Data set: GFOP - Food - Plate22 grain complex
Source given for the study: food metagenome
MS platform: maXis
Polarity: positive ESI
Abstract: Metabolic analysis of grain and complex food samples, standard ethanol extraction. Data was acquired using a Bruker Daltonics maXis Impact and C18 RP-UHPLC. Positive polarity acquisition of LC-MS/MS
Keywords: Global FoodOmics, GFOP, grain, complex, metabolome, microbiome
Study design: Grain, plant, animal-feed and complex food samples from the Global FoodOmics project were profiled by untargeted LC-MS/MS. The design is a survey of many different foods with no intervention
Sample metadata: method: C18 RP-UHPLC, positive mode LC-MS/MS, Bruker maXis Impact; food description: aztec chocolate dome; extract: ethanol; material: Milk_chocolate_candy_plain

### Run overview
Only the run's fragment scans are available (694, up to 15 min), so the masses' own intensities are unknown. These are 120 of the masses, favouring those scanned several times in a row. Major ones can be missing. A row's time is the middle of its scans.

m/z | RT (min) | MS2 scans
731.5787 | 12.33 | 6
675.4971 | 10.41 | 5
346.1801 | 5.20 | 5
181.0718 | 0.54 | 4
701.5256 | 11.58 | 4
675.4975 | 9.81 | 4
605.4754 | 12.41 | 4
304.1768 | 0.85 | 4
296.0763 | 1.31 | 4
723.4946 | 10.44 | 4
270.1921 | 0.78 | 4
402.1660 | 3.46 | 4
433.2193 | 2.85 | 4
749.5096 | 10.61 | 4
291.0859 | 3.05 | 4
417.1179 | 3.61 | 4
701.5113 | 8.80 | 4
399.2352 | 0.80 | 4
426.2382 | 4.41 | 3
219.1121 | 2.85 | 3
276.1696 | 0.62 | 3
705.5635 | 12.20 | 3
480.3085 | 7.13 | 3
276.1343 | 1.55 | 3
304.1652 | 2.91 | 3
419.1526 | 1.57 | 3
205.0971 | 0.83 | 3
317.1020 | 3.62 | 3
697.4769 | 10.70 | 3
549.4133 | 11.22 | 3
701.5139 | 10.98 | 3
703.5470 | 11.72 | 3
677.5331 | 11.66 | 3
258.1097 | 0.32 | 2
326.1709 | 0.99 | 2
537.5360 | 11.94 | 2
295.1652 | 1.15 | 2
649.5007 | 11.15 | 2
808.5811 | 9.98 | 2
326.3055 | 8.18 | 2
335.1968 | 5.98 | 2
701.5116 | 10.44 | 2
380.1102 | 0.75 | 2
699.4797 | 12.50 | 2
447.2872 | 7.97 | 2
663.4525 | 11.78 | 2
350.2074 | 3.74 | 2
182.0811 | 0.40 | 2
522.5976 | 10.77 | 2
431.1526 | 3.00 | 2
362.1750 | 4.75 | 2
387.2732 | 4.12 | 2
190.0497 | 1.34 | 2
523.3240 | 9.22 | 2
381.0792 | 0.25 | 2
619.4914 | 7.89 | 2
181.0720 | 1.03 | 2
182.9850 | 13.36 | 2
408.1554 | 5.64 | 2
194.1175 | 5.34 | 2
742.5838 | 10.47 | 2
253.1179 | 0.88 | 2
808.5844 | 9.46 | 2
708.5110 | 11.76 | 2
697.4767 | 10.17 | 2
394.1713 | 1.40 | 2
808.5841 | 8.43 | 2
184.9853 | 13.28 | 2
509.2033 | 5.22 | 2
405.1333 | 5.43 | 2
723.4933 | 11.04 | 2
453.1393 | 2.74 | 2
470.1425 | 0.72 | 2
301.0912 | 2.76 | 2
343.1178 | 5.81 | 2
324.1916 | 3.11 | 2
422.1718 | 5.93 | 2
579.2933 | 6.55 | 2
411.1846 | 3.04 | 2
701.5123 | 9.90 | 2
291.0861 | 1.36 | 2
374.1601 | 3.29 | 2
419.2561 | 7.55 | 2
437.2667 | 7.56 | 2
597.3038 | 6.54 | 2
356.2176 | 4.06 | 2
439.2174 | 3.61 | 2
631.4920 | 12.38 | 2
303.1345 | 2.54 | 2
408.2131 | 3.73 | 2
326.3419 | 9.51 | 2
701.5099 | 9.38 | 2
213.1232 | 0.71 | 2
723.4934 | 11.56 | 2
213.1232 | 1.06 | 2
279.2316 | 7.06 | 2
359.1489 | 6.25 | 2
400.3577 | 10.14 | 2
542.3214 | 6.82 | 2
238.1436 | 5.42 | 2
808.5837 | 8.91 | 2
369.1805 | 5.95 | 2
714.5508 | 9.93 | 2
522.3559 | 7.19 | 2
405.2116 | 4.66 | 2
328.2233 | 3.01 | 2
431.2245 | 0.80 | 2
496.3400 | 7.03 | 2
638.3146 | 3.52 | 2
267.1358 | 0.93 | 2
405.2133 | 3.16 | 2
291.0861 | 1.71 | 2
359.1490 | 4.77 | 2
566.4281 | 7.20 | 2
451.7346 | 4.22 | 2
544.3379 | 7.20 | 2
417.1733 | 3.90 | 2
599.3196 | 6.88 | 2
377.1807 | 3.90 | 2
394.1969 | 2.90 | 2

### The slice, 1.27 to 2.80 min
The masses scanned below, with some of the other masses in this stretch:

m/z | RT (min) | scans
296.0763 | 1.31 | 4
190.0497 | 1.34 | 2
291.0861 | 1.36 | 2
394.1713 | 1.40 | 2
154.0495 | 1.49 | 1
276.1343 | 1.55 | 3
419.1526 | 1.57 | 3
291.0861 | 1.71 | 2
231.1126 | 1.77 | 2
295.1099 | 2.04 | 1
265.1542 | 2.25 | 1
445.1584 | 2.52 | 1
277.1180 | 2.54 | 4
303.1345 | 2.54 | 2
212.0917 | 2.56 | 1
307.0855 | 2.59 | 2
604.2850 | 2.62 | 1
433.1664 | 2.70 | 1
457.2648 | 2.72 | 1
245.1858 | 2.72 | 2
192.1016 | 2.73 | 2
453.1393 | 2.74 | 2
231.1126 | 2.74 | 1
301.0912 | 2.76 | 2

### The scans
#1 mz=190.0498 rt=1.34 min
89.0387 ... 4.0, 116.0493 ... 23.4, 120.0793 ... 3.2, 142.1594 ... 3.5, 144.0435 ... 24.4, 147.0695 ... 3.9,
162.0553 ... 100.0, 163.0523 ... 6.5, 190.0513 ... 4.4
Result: [M+H]+ of C10H7NO3, probably Kynurenic acid, O=C(O)c1cc(=O)c2ccccc2[nH]1. Confidence 0.79. Class: Quinolines and derivatives.
Peaks:
  190.0513 = C10H8NO3+ (precursor)
  162.0553 = C9H8NO2+ loss of CO
  116.0493 = C8H6N+ loss of C2H2O3
  89.0387 = C7H5+ loss of C3H3NO3
Chance of each structure for C10H7NO3 [M+H]+:
  Kynurenic acid, O=C(O)c1cc(=O)c2ccccc2[nH]1 (79%)
  8-hydroxy-2-quinolinecarboxylic acid, O=C(O)c1ccc2cccc(O)c2n1 (5%)
  none of these (16%)

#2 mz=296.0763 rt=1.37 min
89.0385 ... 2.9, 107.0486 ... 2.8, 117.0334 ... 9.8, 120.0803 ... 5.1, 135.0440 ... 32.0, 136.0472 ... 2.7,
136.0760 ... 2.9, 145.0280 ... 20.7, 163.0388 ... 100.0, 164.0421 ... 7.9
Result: The ion is C13H14NO7+. Confidence 1.00. Class: Carboxylic acids and derivatives.
Peaks:
  163.0388 = C9H7O3+ loss of C4H7NO4
  145.0280 = C9H5O2+ loss of C4H9NO5
  135.0440 = C8H7O2+ loss of C5H7NO5
  120.0803 = C8H10N+ loss of C5H4O7
  117.0334 = C8H5O+ loss of C5H9NO6

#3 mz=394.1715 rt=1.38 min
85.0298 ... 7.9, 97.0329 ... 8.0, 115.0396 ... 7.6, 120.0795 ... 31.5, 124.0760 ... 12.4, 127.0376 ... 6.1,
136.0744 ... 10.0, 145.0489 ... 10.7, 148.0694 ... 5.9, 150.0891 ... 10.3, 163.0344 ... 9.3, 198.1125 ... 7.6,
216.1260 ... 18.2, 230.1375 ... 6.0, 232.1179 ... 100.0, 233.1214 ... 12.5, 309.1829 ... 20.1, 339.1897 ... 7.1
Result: [M+H]+ of C16H27NO10; a weak lead is CC(C)C(C#N)OC1OC(COC2OCC(O)(CO)C2O)C(O)C(O)C1O or something close to it. Confidence 0.52.
Peaks:
  232.1179 = C10H18NO5+ loss of C6H10O5
  198.1125 = C10H16NO3+ loss of C6H12O7
  145.0489 = C6H9O4+
  124.0760 = C7H10NO+
  115.0396 = C5H7O3+

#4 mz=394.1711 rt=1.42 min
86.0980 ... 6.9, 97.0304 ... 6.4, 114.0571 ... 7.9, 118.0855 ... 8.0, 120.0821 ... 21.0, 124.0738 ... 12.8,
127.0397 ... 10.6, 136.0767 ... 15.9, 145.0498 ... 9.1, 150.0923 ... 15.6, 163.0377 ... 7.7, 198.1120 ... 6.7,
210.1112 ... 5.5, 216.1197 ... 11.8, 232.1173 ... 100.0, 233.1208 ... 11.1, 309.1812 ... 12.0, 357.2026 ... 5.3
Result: [M+H]+ of C16H27NO10; a weak lead is CC(C)C(C#N)OC1OC(COC2OCC(O)(CO)C2O)C(O)C(O)C1O or something close to it. Confidence 0.52.
Peaks:
  232.1173 = C10H18NO5+ loss of C6H10O5
  198.1120 = C10H16NO3+ loss of C6H12O7
  150.0923 = C9H12NO+
  145.0498 = C6H9O4+
  136.0767 = C8H10NO+
  127.0397 = C6H7O3+
  118.0855 = C5H12NO2+

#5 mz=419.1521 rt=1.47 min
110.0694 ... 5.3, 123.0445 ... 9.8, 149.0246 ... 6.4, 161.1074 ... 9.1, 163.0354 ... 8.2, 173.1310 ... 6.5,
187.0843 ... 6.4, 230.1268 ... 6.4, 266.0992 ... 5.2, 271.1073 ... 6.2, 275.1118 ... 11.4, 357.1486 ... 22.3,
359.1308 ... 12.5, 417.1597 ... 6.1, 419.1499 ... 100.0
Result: Precursor loses C2H4O2 to 359.1308. By mass alone: 161.1074 C10H13N2+, 123.0445 C7H7O2+. Formula: undetermined. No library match.

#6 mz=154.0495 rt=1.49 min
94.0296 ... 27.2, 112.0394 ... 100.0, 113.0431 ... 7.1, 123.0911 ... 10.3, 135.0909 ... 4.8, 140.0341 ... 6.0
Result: Likely formula C7H7NO3 ([M+H]+, ion C7H8NO3+). Confidence 0.97.
Peaks:
  140.0341 = C6H6NO3+ loss of CH2
  112.0394 = C5H6NO2+ loss of C2H2O
  94.0296 = C5H4NO+ loss of C2H4O2

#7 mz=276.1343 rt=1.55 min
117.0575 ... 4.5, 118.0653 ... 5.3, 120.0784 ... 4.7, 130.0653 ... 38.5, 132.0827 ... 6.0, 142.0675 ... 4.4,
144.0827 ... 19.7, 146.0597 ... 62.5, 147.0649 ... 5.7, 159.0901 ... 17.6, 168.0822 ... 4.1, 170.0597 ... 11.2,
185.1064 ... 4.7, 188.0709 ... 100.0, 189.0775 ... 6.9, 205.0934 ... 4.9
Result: [M+H]+ of C14H17N3O3; probably Alanyl-tryptophan, CC(N)C(=O)NC(Cc1c[nH]c2ccccc12)C(=O)O or a near isomer. Confidence 0.71.
Peaks:
  188.0709 = C11H10NO2+ loss of C3H8N2O
  170.0597 = C11H8NO+ loss of C3H10N2O2
  146.0597 = C9H8NO+ loss of C5H10N2O2
  130.0653 = C9H8N+ loss of C5H10N2O3
  118.0653 = C8H8N+ loss of C6H10N2O3

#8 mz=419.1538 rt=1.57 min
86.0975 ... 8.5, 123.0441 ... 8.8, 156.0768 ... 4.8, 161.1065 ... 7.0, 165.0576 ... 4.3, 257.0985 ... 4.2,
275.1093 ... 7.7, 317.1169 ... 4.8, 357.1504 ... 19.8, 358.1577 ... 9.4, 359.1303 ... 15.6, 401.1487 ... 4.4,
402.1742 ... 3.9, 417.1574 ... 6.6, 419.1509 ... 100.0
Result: By mass alone: 156.0768 C6H10N3O2+, 123.0441 C7H7O2+. Formula: undetermined. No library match.

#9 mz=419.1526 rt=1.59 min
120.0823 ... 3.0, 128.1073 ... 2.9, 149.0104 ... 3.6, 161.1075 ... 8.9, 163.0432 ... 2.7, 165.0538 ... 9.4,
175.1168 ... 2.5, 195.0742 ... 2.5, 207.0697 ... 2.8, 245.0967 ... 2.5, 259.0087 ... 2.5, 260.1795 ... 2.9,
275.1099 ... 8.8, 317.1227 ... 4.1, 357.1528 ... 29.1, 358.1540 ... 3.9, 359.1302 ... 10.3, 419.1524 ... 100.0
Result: By mass alone: 161.1075 C10H13N2+, 128.1073 C7H14NO+. Formula: undetermined. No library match.

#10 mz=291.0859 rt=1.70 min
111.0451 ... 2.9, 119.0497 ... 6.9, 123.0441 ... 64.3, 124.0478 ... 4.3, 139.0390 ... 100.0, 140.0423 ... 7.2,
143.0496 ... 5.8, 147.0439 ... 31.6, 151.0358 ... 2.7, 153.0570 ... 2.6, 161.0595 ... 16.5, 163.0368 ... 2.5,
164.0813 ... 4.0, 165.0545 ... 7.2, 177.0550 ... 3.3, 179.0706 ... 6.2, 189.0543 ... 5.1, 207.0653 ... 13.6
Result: epicatechin, C15H14O6, [M+H]+, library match (level 2). SMILES Oc1cc(O)c2c(c1)OC(c1ccc(O)c(O)c1)C(O)C2 Could also be 3`,4,4`,5,7-Pentahydroxyflavan (Oc1cc(O)c2c(c1)OC(c1ccc(O)c(O)c1)CC2O).
Peaks:
  207.0653 = C11H11O4+ loss of C4H4O2
  189.0543 = C11H9O3+ loss of C4H6O3
  179.0706 = C10H11O3+ loss of C5H4O3
  177.0550 = C10H9O3+ loss of C5H6O3
  165.0545 = C9H9O3+ loss of C6H6O3
  161.0595 = C10H9O2+ loss of C5H6O4
  147.0439 = C9H7O2+ loss of C6H8O4
  143.0496 = C10H7O+ loss of C5H8O5
  139.0390 = C7H7O3+ loss of C8H8O3
  123.0441 = C7H7O2+ loss of C8H8O4
  119.0497 = C8H7O+ loss of C7H8O5
  111.0451 = C6H7O2+ loss of C9H8O4

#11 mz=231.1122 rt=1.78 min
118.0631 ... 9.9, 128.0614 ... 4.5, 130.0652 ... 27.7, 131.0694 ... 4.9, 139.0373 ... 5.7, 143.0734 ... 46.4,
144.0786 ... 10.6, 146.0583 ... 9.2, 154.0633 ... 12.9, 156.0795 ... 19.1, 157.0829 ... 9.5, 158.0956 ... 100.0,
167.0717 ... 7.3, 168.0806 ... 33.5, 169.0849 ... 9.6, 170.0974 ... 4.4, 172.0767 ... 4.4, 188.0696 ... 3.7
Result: [M+H]+, C13H14N2O2, CC1NC(C(=O)O)Cc2c1[nH]c1ccccc21, Tetrahydroharman-3-carboxylic acid [level 2].
Peaks:
  170.0974 = C12H12N+ loss of CH3NO2
  168.0806 = C12H10N+ loss of CH5NO2
  143.0734 = C10H9N+•
  130.0652 = C9H8N+ indolylmethyl (quinolinium)

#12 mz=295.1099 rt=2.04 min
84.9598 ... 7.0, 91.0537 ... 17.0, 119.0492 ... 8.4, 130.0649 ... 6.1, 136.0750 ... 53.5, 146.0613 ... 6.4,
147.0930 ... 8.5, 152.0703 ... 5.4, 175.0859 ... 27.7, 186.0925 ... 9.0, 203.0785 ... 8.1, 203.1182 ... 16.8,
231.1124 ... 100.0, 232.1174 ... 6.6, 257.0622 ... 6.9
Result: Likely formula C14H18N2O3S ([M+H]+, ion C14H19N2O3S+). Confidence 0.96.
Peaks:
  231.1124 = C13H15N2O2+ loss of CH4OS
  203.1182 = C12H15N2O+ loss of C2H4O2S
  186.0925 = C12H12NO+ loss of C2H7NO2S
  175.0859 = C10H11N2O+ loss of C4H8O2S
  152.0703 = C8H10NO2+ loss of C6H9NOS
  136.0750 = C8H10NO+ loss of C6H9NO2S
  130.0649 = C9H8N+ loss of C5H11NO3S
  119.0492 = C8H7O+ loss of C6H12N2O2S
  91.0537 = C7H7+

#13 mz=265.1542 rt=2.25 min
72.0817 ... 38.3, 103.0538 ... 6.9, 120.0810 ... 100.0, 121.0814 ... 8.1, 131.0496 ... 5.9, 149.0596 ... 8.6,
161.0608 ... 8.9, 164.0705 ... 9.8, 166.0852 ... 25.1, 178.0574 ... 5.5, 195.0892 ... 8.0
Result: Likely formula C14H20N2O3 ([M+H]+, ion C14H21N2O3+). Confidence 0.99. Class: Carboxylic acids and derivatives.
Peaks:
  164.0705 = C9H10NO2+ loss of C5H11NO
  161.0608 = C10H9O2+ loss of C4H12N2O
  149.0596 = C9H9O2+ loss of C5H12N2O
  131.0496 = C9H7O+ loss of C5H14N2O2
  120.0810 = C8H10N+ loss of C6H11NO3
  103.0538 = C8H7+ loss of C6H14N2O3
  72.0817 = C4H10N+ loss of C10H11NO3
Chance of each structure for C14H20N2O3 [M+H]+:
  Valylphenylalanine, CC(C)C(N)C(=O)NC(Cc1ccccc1)C(=O)O (10%)
  none of these (90%)

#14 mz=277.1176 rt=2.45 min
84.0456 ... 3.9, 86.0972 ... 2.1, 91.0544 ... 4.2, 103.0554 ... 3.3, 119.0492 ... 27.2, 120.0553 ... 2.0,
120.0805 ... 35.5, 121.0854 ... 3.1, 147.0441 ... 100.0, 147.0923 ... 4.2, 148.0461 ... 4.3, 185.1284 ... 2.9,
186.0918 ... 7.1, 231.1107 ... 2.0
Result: Likely formula C14H16N2O4 ([M+H]+, ion C14H17N2O4+). Confidence 0.92.
Peaks:
  186.0918 = C12H12NO+ loss of C2H5NO3
  147.0923 = C9H11N2+ loss of C5H6O4
  147.0441 = C9H7O2+ loss of C5H10N2O2
  120.0805 = C8H10N+ loss of C6H7NO4
  119.0492 = C8H7O+ loss of C6H10N2O3
  91.0544 = C7H7+ loss of C7H10N2O4

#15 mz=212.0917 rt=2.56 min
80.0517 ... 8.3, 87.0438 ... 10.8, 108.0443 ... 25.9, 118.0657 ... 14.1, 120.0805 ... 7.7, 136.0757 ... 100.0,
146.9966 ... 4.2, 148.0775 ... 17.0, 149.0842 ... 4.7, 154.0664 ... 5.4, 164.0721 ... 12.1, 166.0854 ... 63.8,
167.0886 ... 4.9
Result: Likely formula C10H13NO4 ([M+H]+, ion C10H14NO4+). Confidence 0.96.
Peaks:
  166.0854 = C9H12NO2+ loss of CH2O2
  136.0757 = C8H10NO+ loss of C2H4O3
  120.0805 = C8H10N+ loss of C2H4O4
  118.0657 = C8H8N+ loss of C2H6O4
  108.0443 = C6H6NO+ loss of C4H8O3
  87.0438 = C4H7O2+ loss of C6H7NO2
Chance of each structure for C10H13NO4 [M+H]+:
  4-[2-formyl-5-(hydroxymethyl)pyrrol-1-yl]butanoic acid, O=Cc1ccc(CO)n1CCCC(=O)O (33%)
  2-[2-formyl-5-(hydroxymethyl)pyrrol-1-yl]butanoic acid, CCC(C(=O)O)n1c(C=O)ccc1CO (4%)
  none of these (63%)

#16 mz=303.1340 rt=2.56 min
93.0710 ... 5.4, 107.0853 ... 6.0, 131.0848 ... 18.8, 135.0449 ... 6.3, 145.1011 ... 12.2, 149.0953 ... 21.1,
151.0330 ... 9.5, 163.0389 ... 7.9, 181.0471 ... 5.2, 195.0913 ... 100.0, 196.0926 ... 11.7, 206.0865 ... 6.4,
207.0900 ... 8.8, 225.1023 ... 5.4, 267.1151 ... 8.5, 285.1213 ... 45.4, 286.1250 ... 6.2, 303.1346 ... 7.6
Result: Best ion formula, uncertain: C16H19N2O4+. This spectrum alone may not be enough to confirm it. Confidence 0.61.
Peaks:
  303.1346 = C16H19N2O4+ (precursor)
  225.1023 = C14H13N2O+ loss of C2H6O3
  195.0913 = C13H11N2+ loss of C3H8O4
  163.0389 = C9H7O3+ loss of C7H12N2O
  149.0953 = C10H13O+ loss of C6H6N2O3
  145.1011 = C11H13+ loss of C5H6N2O4
  135.0449 = C8H7O2+ loss of C8H12N2O2
  131.0848 = C10H11+ loss of C6H8N2O4
  107.0853 = C8H11+ loss of C8H8N2O4
Chance of each structure for C16H18N2O4 [M+H]+:
  Aspergillspin B, OCC(O)C(O)CC(O)c1nccc2c1[nH]c1ccccc12 (29%)
  none of these (71%)

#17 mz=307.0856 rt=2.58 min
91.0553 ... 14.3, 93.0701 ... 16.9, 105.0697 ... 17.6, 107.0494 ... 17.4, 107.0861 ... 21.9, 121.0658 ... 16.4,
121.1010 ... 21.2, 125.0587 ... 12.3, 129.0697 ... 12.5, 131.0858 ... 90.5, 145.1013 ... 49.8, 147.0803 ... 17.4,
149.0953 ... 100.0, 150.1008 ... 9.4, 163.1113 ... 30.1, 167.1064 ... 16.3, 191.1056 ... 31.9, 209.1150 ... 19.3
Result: Best ion formula, uncertain: C12H19O7S+. Confidence 0.55.
Peaks:
  167.1064 = C10H15O2+ loss of C2H4O5S
  163.1113 = C11H15O+ loss of CH4O6S
  149.0953 = C10H13O+ loss of C2H6O6S
  147.0803 = C10H11O+
  145.1013 = C11H13+
  131.0858 = C10H11+
  129.0697 = C10H9+
  121.1010 = C9H13+ loss of C3H6O7S
  121.0658 = C8H9O+ loss of C4H10O6S
  107.0861 = C8H11+ loss of C4H8O7S
  107.0494 = C7H7O+
  105.0697 = C8H9+
  93.0701 = C7H9+
Chance of each structure for C12H18O7S [M+H]+:
  Sulfo jasmonate, O=C(O)CC1CCC(=O)C1CC=CCCOS(=O)(=O)O (23%)
  CC(C=CCC1C(=O)CCC1CC(=O)O)OS(=O)(=O)O (6%)
  none of these (71%)

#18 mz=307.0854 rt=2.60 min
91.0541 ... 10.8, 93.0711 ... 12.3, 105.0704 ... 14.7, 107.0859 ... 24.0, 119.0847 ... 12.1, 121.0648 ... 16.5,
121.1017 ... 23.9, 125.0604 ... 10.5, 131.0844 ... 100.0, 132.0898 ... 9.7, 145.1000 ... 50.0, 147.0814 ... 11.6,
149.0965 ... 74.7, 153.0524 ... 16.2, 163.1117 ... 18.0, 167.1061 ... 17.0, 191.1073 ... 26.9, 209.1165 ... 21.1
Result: Best ion formula, uncertain: C12H19O7S+. Confidence 0.55.
Peaks:
  209.1165 = C12H17O3+ loss of H2O4S
  167.1061 = C10H15O2+ loss of C2H4O5S
  163.1117 = C11H15O+ loss of CH4O6S
  149.0965 = C10H13O+ loss of C2H6O6S
  147.0814 = C10H11O+
  125.0604 = C7H9O2+ loss of C5H10O5S
  121.1017 = C9H13+ loss of C3H6O7S
  121.0648 = C8H9O+ loss of C4H10O6S
  119.0847 = C9H11+ loss of C3H8O7S
  107.0859 = C8H11+ loss of C4H8O7S
  105.0704 = C8H9+
  91.0541 = C7H7+
Chance of each structure for C12H18O7S [M+H]+:
  Sulfo jasmonate, O=C(O)CC1CCC(=O)C1CC=CCCOS(=O)(=O)O (23%)
  CC(C=CCC1C(=O)CCC1CC(=O)O)OS(=O)(=O)O (6%)
  none of these (71%)

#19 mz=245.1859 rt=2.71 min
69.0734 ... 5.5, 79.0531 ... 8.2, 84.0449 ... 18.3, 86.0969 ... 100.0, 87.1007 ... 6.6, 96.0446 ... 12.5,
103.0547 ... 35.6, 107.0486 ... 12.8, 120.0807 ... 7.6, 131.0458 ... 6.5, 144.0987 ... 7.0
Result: [M+H]+ of C12H24N2O3; a weak lead is H-Leu-Ile-OH, CCC(C)C(NC(=O)C(N)CC(C)C)C(=O)O or something close to it. Confidence 0.62.
Peaks:
  131.0458 = C4H7N2O3+ loss of C8H18
  120.0807 = C8H10N+
  107.0486 = C7H7O+
  103.0547 = C8H7+
  96.0446 = C5H6NO+
  86.0969 = C5H12N+ loss of C7H13NO3
  84.0449 = C4H6NO+ loss of C8H19NO2
Chance of each structure for C12H24N2O3 [M+H]+:
  H-Leu-Ile-OH, CCC(C)C(NC(=O)C(N)CC(C)C)C(=O)O (25%)
  Leucylleucine, CC(C)CC(N)C(=O)NC(CC(C)C)C(=O)O (8%)
  Isoleucylisoleucine, CCC(C)C(N)C(=O)NC(C(=O)O)C(C)CC (5%)
  H-Ile-Leu-OH, CCC(C)C(N)C(=O)NC(CC(C)C)C(=O)O (4%)
  none of these (58%)

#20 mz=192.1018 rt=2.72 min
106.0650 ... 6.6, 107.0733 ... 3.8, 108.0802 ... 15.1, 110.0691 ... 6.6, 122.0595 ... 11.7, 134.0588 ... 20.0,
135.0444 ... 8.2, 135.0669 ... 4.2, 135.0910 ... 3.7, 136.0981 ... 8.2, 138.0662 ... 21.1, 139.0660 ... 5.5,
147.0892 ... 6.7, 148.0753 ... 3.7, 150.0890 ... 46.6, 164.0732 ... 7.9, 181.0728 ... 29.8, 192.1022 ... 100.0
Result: Best ion formula, uncertain: C11H14NO2+. This spectrum alone may not be enough to confirm it.

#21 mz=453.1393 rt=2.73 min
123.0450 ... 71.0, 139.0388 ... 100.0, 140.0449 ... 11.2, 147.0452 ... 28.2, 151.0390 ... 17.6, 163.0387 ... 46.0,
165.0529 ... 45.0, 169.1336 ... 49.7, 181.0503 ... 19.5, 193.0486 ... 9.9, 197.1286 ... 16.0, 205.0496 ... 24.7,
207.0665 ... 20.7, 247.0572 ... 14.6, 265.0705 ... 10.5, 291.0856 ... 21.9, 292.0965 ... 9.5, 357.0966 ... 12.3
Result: [M+H]+ of C21H24O11; a weak lead is Catechin 7-O-glucopyranoside, OCC1OC(Oc2cc(O)c3c(c2)OC(c2ccc(O)c(O)c2)C(O)C3)C(O)C(O)C1O or something close to it. Confidence 0.51. Class: Flavonoids.
Peaks:
  357.0966 = C19H17O7+
  291.0856 = C15H15O6+ loss of C6H10O5
  265.0705 = C13H13O6+ loss of C8H12O5
  207.0665 = C11H11O4+
  205.0496 = C11H9O4+
  181.0503 = C9H9O4+
  163.0387 = C9H7O3+
  151.0390 = C8H7O3+
  147.0452 = C9H7O2+
  139.0388 = C7H7O3+
  123.0450 = C7H7O2+
Chance of each structure for C21H24O11 [M+H]+:
  Catechin 7-O-glucopyranoside, OCC1OC(Oc2cc(O)c3c(c2)OC(c2ccc(O)c(O)c2)C(O)C3)C(O)C(O)C1O (9%)
  Catechin-5-O-glucoside, OCC1OC(Oc2cc(O)cc3c2CC(O)C(c2ccc(O)c(O)c2)O3)C(O)C(O)C1O (5%)
  none of these (86%)

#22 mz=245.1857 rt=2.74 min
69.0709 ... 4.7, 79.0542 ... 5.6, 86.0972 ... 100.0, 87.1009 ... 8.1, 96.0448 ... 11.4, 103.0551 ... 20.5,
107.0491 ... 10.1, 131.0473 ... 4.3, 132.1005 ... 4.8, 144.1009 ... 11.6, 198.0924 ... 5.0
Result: Likely formula C12H24N2O3 ([M+H]+, ion C12H25N2O3+). Confidence 0.97. Class: Carboxylic acids and derivatives.
Peaks:
  107.0491 = C7H7O+
  103.0551 = C8H7+
  96.0448 = C5H6NO+
  86.0972 = C5H12N+ loss of C7H13NO3
  79.0542 = C6H7+
  69.0709 = C5H9+ loss of C7H16N2O3

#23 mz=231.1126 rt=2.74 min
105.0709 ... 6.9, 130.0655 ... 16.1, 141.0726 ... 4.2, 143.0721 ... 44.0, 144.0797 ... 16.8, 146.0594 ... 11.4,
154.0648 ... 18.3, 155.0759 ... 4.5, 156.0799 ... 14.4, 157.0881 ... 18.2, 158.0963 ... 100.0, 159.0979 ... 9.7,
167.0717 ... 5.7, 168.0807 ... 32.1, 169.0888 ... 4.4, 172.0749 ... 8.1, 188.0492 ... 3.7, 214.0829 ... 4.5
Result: C13H14N2O2, seen as [M+H]+. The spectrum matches Tetrahydroharman-3-carboxylic acid, CC1NC(C(=O)O)Cc2c1[nH]c1ccccc21 (MSI level 2).
Peaks:
  168.0807 = C12H10N+ loss of CH5NO2
  158.0963 = C11H12N+ loss of C2H3NO2
  157.0881 = C11H11N+•
  154.0648 = C11H8N+ loss of C2H7NO2
  146.0594 = C9H8NO+ loss of C4H7NO
  143.0721 = C10H9N+•
  130.0655 = C9H8N+ indolylmethyl (quinolinium)

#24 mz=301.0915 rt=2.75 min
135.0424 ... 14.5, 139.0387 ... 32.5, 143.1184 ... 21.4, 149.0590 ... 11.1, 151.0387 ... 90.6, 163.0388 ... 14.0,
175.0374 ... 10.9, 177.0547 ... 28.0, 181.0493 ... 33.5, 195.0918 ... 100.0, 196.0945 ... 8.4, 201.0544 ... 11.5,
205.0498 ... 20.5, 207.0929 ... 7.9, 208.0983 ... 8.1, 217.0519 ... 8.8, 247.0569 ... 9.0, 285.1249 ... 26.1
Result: Likely formula C13H16O8 ([M+H]+, ion C13H17O8+). Confidence 0.93.
Peaks:
  205.0498 = C11H9O4+
  201.0544 = C12H9O3+
  181.0493 = C9H9O4+ loss of C4H8O4
  177.0547 = C10H9O3+ loss of C3H8O5
  163.0388 = C9H7O3+ loss of C4H10O5
  151.0387 = C8H7O3+ loss of C5H10O5
  149.0590 = C9H9O2+ loss of C4H8O6
  139.0387 = C7H7O3+ loss of C6H10O5

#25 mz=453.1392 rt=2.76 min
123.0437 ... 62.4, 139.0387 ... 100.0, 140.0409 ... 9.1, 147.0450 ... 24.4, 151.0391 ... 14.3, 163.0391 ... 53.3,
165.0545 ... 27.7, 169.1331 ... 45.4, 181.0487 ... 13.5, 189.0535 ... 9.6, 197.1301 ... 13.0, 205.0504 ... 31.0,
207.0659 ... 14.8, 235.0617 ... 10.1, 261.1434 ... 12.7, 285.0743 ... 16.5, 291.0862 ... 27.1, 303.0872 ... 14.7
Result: [M+H]+ of C21H24O11; a weak lead is Catechin 7-O-glucopyranoside, OCC1OC(Oc2cc(O)c3c(c2)OC(c2ccc(O)c(O)c2)C(O)C3)C(O)C(O)C1O or something close to it. Confidence 0.51.
Peaks:
  303.0872 = C16H15O6+ loss of C5H10O5
  291.0862 = C15H15O6+ loss of C6H10O5
  207.0659 = C11H11O4+
  205.0504 = C11H9O4+
  165.0545 = C9H9O3+
  163.0391 = C9H7O3+
  151.0391 = C8H7O3+
  147.0450 = C9H7O2+
  139.0387 = C7H7O3+
  123.0437 = C7H7O2+
Chance of each structure for C21H24O11 [M+H]+:
  Catechin 7-O-glucopyranoside, OCC1OC(Oc2cc(O)c3c(c2)OC(c2ccc(O)c(O)c2)C(O)C3)C(O)C(O)C1O (8%)
  Catechin-5-O-glucoside, OCC1OC(Oc2cc(O)cc3c2CC(O)C(c2ccc(O)c(O)c2)O3)C(O)C(O)C1O (5%)
  none of these (87%)

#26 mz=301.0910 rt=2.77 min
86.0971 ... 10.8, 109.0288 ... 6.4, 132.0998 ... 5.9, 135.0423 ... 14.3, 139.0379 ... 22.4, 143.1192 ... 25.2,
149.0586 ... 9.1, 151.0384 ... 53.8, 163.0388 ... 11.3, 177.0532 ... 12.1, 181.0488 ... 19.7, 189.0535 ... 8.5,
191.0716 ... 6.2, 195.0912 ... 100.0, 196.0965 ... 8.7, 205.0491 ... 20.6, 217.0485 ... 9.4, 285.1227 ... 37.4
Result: Precursor loses C6H10O5 to 139.0379. By mass alone: 109.0288 C6H5O2+, 86.0971 C5H12N+. Formula: undetermined. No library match.

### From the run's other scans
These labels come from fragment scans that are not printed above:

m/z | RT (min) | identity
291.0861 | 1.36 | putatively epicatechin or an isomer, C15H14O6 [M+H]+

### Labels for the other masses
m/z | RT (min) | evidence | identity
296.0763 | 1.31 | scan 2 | C13H14NO7+
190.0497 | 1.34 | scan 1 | likely Kynurenic acid, C10H7NO3 [M+H]+
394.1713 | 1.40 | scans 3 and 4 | tentatively CC(C)C(C#N)OC1OC(COC2OCC(O)(CO)C2O)C(O)C(O)C1O or an isomer, C16H27NO10 [M+H]+
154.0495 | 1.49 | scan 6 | probably C7H7NO3 [M+H]+
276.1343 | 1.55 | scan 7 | likely Alanyl-tryptophan or an isomer, C14H17N3O3 [M+H]+
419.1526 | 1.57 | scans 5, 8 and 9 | no label
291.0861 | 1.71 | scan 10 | putatively epicatechin or an isomer, C15H14O6 [M+H]+
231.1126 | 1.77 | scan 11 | putatively Tetrahydroharman-3-carboxylic acid, C13H14N2O2 [M+H]+
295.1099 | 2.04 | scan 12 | probably C14H18N2O3S [M+H]+
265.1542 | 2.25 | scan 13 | probably C14H20N2O3 [M+H]+
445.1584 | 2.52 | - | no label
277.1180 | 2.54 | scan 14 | probably C14H16N2O4 [M+H]+
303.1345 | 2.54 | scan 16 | tentatively C16H19N2O4+
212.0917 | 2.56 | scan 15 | probably C10H13NO4 [M+H]+
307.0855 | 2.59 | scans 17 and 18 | tentatively C12H19O7S+
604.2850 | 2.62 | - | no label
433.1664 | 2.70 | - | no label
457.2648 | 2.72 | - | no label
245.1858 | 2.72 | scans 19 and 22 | tentatively H-Leu-Ile-OH or an isomer, C12H24N2O3 [M+H]+
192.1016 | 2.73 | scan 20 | tentatively C11H14NO2+
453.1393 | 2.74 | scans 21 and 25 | tentatively Catechin 7-O-glucopyranoside or an isomer, C21H24O11 [M+H]+
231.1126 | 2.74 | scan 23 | putatively Tetrahydroharman-3-carboxylic acid, C13H14N2O2 [M+H]+
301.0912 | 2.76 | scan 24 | probably C13H16O8 [M+H]+